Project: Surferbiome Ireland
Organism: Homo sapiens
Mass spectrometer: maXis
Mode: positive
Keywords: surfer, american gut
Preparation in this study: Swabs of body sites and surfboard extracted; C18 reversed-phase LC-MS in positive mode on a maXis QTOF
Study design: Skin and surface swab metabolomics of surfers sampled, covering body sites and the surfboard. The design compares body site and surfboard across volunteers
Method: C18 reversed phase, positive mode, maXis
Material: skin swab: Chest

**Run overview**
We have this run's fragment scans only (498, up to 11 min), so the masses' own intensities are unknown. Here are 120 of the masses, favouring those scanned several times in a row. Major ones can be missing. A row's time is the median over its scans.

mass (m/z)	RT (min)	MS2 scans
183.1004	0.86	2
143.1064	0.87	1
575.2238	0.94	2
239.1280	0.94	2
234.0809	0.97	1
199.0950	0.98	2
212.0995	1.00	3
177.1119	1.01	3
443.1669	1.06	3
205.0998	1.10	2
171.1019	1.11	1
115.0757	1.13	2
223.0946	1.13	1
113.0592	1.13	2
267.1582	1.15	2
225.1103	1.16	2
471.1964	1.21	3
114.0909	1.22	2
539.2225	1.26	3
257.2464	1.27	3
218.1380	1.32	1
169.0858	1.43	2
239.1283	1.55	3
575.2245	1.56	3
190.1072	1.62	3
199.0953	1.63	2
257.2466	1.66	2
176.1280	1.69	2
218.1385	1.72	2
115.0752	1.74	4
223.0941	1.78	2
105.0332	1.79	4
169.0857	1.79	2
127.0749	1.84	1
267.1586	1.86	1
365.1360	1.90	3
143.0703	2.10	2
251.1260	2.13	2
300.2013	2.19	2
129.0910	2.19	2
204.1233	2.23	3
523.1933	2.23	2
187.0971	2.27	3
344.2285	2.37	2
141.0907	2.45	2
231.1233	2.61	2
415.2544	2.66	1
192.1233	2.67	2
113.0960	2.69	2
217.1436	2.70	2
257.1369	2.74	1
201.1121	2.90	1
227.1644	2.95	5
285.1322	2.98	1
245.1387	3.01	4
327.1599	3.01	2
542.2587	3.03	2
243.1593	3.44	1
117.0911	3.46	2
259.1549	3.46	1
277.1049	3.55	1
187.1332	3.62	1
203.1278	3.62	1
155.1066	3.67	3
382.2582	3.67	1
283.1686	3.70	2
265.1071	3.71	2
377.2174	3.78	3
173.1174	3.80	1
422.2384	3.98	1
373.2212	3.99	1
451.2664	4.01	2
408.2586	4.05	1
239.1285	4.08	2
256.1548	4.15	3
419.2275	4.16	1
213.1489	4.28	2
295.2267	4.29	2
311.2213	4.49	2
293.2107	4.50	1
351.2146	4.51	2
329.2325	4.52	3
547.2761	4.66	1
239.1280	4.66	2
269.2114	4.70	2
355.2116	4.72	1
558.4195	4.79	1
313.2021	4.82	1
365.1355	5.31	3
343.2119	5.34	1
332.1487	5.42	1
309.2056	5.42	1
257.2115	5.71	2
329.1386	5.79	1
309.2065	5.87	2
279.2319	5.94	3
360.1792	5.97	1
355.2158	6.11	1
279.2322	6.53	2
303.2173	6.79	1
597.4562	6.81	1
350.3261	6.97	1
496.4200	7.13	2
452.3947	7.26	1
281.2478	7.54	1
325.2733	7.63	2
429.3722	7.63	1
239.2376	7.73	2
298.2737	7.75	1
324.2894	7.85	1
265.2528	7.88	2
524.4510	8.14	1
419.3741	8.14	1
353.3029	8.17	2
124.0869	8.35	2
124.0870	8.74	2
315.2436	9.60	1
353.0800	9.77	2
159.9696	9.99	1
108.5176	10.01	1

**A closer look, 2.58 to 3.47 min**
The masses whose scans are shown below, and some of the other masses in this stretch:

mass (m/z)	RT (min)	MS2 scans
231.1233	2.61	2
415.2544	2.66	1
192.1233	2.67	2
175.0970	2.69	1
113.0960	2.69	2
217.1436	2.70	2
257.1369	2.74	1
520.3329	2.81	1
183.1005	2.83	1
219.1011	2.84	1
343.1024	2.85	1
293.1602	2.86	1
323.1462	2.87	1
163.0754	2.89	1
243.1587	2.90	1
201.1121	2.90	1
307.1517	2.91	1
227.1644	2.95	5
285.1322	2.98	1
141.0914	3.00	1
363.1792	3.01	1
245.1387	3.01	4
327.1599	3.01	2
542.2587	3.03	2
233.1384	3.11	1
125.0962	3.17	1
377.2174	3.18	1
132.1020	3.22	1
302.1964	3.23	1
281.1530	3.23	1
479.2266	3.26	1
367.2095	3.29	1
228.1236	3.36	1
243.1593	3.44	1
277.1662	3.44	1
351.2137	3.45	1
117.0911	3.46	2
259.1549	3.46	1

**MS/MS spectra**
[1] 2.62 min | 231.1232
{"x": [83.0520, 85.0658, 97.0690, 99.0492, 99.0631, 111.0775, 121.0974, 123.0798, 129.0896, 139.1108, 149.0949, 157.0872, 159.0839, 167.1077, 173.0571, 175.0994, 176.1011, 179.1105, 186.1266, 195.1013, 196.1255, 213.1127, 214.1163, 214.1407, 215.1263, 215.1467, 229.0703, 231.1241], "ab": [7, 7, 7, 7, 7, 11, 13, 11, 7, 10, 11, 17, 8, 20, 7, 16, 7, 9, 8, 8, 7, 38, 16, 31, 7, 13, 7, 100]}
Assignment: Best ion formula, uncertain: C11H19O5+.

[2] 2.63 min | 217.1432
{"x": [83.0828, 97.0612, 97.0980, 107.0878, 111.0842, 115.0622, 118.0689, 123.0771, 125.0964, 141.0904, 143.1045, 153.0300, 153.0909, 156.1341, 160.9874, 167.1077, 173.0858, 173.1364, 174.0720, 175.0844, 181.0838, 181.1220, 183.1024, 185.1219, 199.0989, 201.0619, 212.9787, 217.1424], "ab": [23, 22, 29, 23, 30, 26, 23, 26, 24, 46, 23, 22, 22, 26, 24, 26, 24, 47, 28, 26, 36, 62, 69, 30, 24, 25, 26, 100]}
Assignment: Best ion formula, uncertain: C11H21O4+. Some main peaks are unassigned, so the spectrum may be mixed.

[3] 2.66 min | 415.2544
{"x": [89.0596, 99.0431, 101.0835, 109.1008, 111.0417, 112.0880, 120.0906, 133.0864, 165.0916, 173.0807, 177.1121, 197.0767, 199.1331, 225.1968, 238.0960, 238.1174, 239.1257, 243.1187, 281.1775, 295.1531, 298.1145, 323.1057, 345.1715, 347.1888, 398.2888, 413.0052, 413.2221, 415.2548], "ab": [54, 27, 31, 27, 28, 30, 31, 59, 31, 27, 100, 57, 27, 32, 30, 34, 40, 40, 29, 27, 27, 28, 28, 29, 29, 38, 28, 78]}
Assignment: Best ion formula, uncertain: C18H39O10+. This scan alone may not settle the call. Some main peaks are unassigned, so the spectrum may be mixed.

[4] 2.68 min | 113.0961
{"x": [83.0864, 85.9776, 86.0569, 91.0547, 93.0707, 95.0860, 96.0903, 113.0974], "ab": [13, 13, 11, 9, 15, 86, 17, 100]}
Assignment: Likely formula C7H12O ([M+H]+, ion C7H13O+).
Fragment ions:
83.0864 = C6H11+
95.0860 = C7H11+
113.0974 = C7H13O+ (precursor)
Candidates for C7H12O [M+H]+, with the chance of each:
2-methylcyclohexanone, CC1CCCCC1=O 13%
other 87%

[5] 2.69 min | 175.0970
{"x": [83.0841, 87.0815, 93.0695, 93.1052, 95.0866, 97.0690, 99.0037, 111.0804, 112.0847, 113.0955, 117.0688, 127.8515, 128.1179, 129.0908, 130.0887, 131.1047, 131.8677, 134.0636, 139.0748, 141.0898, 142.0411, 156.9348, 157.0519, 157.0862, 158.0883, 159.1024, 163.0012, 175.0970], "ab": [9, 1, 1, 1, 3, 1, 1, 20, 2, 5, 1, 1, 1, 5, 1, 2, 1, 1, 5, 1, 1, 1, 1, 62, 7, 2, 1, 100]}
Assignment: [M+H]+ of C8H14O4, probably Suberic acid, O=C(O)CCCCCCC(=O)O. Class: Fatty Acyls.
Fragment ions:
111.0804 = C7H11O+
113.0955 = C7H13O+
129.0908 = C7H13O2+
139.0748 = C8H11O2+
157.0862 = C8H13O3+
175.0970 = C8H15O4+ (precursor)
Candidates for C8H14O4 [M+H]+, with the chance of each:
Suberic acid, O=C(O)CCCCCCC(=O)O 77%
other 23%

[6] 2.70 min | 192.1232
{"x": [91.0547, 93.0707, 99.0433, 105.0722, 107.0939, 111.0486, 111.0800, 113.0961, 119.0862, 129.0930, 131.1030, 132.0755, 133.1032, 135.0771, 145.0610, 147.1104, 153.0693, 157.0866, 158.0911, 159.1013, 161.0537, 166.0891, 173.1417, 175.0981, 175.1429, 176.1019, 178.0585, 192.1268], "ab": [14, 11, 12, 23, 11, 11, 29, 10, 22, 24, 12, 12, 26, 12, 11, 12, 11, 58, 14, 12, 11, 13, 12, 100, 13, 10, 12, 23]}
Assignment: Comes out with scan 5, and together they fit one molecule, C8H14O4, as [M+H]+ there and [M+NH4]+ here. So this ion is probably C8H18NO4+.

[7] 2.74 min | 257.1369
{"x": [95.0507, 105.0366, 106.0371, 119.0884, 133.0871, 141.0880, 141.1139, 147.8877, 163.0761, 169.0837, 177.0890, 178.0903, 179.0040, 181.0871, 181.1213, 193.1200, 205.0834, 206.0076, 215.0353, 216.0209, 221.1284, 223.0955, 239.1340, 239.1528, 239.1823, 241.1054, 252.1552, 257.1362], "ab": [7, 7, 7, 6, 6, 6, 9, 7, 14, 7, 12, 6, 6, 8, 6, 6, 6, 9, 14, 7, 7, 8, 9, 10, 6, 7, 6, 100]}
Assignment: Best ion formula, uncertain: C11H22NaO5+. This ion alone may not settle the call.

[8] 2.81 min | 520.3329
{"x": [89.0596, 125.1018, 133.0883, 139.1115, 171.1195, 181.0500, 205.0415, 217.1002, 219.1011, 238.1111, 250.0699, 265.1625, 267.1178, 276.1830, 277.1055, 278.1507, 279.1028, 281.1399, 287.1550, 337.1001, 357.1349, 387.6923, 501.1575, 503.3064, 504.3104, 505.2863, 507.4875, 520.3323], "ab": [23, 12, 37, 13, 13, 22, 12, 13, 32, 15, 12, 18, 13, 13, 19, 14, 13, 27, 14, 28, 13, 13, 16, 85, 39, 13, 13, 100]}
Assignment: Best ion formula, uncertain: C22H50NO12+. This scan alone may not settle the call.

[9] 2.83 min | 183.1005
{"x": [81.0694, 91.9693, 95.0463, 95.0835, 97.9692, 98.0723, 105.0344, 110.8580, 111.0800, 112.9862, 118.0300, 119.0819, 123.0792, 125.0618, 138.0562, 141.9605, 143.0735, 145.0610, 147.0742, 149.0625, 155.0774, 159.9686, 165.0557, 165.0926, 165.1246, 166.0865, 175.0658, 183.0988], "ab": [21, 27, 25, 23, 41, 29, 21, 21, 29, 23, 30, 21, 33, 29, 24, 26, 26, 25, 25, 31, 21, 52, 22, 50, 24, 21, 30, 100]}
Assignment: Best ion formula, uncertain: C6H11N6O+. This scan alone may not settle the call. Some main peaks are unassigned, so the spectrum may be mixed.

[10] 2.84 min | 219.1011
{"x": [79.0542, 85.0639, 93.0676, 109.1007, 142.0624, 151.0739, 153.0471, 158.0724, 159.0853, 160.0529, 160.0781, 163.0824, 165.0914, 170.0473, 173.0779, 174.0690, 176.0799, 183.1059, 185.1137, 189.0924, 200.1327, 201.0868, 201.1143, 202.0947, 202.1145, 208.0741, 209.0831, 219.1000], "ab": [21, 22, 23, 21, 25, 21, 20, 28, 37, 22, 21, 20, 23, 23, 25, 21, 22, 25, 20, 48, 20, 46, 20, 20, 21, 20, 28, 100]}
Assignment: Best ion formula, uncertain: C13H15O3+. Some main peaks are unassigned, so the spectrum may be mixed.

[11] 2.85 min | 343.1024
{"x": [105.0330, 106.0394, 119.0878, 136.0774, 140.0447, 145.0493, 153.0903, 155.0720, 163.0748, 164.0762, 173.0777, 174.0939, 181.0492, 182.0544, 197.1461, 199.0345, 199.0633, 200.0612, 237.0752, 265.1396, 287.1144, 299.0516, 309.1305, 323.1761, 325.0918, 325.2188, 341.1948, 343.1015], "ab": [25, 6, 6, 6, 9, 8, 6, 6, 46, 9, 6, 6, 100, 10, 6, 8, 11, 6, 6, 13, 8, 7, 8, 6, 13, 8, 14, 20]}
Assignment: Best ion formula, uncertain: C15H19O9+.
Fragment ions:
105.0330 = C7H5O+
145.0493 = C6H9O4+
153.0903 = C9H13O2+
163.0748 = C10H11O2+
181.0492 = C9H9O4+
237.0752 = C12H13O5+
287.1144 = C13H19O7+
325.0918 = C15H17O8+
343.1015 = C15H19O9+ (precursor)

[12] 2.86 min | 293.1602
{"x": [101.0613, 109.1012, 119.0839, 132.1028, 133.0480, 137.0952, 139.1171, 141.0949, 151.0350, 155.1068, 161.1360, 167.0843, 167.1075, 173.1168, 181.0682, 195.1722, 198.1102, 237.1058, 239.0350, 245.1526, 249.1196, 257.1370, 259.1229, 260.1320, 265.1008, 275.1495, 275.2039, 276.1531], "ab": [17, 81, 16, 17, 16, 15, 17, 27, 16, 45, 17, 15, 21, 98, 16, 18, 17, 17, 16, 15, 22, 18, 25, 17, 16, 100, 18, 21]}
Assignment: Best ion formula, uncertain: C13H25O7+. Some main peaks are unassigned, so the spectrum may be mixed.

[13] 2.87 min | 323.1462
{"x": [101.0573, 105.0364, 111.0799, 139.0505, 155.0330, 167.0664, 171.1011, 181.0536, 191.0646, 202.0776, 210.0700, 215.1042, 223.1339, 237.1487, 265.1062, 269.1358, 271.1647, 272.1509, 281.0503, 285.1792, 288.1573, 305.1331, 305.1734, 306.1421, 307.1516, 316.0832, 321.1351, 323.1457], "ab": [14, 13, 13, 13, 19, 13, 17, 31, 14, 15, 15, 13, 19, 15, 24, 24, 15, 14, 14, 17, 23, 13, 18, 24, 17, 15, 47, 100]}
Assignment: No confident match or formula.

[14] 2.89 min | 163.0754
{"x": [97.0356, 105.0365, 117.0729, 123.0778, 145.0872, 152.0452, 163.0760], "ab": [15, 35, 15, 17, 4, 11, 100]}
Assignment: Best ion formula, uncertain: C10H11O2+. This scan alone may not settle the call.

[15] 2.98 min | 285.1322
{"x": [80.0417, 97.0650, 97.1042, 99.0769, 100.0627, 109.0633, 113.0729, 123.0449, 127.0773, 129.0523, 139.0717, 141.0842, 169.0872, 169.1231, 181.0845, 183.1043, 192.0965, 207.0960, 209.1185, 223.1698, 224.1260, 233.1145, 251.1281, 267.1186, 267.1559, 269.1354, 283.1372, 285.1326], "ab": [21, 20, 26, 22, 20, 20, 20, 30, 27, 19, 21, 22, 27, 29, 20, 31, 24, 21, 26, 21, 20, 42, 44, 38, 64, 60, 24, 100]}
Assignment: Best ion formula, uncertain: C12H22NaO6+. This scan alone may not settle the call. Some main peaks are unassigned, so the spectrum may be mixed.

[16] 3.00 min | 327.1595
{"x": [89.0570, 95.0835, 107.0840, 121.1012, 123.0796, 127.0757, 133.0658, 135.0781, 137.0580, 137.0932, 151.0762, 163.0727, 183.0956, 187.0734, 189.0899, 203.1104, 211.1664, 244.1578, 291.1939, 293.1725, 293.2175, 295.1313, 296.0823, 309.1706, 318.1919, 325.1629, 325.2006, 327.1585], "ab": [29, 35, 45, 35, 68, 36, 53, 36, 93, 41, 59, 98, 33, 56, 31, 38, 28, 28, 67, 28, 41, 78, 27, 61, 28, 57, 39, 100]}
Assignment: Likely formula C20H22O4 ([M+H]+, ion C20H23O4+). Some main peaks are unassigned, so the spectrum may be mixed.

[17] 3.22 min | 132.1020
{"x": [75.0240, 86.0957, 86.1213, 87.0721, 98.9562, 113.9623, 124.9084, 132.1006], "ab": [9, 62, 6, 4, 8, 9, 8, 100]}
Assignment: Likely formula C6H13NO2 ([M+H]+, ion C6H14NO2+). Class: Carboxylic acids and derivatives.
Fragment ions:
86.0957 = C5H12N+
132.1006 = C6H14NO2+ (precursor)
Candidates for C6H13NO2 [M+H]+, with the chance of each:
Isoleucine, CCC(C)C(N)C(=O)O 13%
Leucine, CC(C)CC(N)C(=O)O 4%
other 83%

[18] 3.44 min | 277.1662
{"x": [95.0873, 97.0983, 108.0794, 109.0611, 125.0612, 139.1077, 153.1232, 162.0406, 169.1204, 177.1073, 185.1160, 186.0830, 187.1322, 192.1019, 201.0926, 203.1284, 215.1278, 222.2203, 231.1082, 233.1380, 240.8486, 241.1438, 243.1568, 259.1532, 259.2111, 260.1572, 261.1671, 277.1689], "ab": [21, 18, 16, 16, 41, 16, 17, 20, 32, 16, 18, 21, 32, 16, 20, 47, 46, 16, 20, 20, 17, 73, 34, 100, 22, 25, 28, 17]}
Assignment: Losses from the precursor: 2 H2O to 241.1438. Candidate ion formulas, none certain: C13H25O6+, score 0.66. If right, neutral C13H24O6, [M+H]+. Under C13H25O6+: assigned product ions: 259.1532 C13H23O5+, 241.1438 C13H21O4+, 233.1380 C11H21O5+, 215.1278 C11H19O4+, 203.1284 C10H19O4+, 187.1322 C10H19O3+.

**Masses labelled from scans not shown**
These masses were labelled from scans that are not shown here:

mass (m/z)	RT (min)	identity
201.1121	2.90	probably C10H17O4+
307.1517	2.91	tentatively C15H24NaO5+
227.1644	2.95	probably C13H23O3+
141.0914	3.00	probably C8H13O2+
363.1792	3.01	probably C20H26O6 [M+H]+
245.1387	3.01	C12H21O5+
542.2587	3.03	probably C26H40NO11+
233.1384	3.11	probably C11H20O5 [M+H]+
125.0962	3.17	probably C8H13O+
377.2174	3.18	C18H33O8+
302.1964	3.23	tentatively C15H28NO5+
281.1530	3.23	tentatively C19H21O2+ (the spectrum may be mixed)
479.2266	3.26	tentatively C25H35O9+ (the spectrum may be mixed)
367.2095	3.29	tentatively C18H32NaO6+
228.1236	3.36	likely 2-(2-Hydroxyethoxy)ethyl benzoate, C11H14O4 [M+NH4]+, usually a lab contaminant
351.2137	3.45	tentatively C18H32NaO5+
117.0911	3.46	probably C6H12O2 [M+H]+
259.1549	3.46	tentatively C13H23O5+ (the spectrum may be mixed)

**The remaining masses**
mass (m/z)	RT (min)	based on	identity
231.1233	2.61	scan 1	tentatively C11H19O5+
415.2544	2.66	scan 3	tentatively C18H39O10+ (the spectrum may be mixed)
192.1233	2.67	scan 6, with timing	probably [M+NH4]+ of the molecule that gives 175.0970 (likely Suberic acid)
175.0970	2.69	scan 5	likely Suberic acid, C8H14O4 [M+H]+
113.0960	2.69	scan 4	probably C7H12O [M+H]+
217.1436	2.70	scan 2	tentatively C11H21O4+ (the spectrum may be mixed)
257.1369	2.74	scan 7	tentatively C11H22NaO5+
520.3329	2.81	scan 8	tentatively C22H50NO12+
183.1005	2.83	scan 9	tentatively C6H11N6O+ (the spectrum may be mixed)
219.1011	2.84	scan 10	tentatively C13H15O3+ (the spectrum may be mixed)
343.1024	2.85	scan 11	tentatively C15H19O9+
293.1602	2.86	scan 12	tentatively C13H25O7+ (the spectrum may be mixed)
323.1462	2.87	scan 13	unlabelled
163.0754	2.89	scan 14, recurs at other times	tentatively C10H11O2+ (perhaps background, or a peak's tail)
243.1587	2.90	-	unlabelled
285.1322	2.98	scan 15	tentatively C12H22NaO6+ (the spectrum may be mixed)
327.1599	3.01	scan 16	probably C20H22O4 [M+H]+ (the spectrum may be mixed)
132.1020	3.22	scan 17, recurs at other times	probably C6H13NO2 [M+H]+ (perhaps background, or a peak's tail)
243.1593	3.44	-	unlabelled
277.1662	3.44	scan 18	unlabelled

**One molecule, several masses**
- At 2.69 min, 2 masses probably come from one molecule, likely Suberic acid (C8H14O4): 175.0970 [M+H]+ and 192.1233 [M+NH4]+.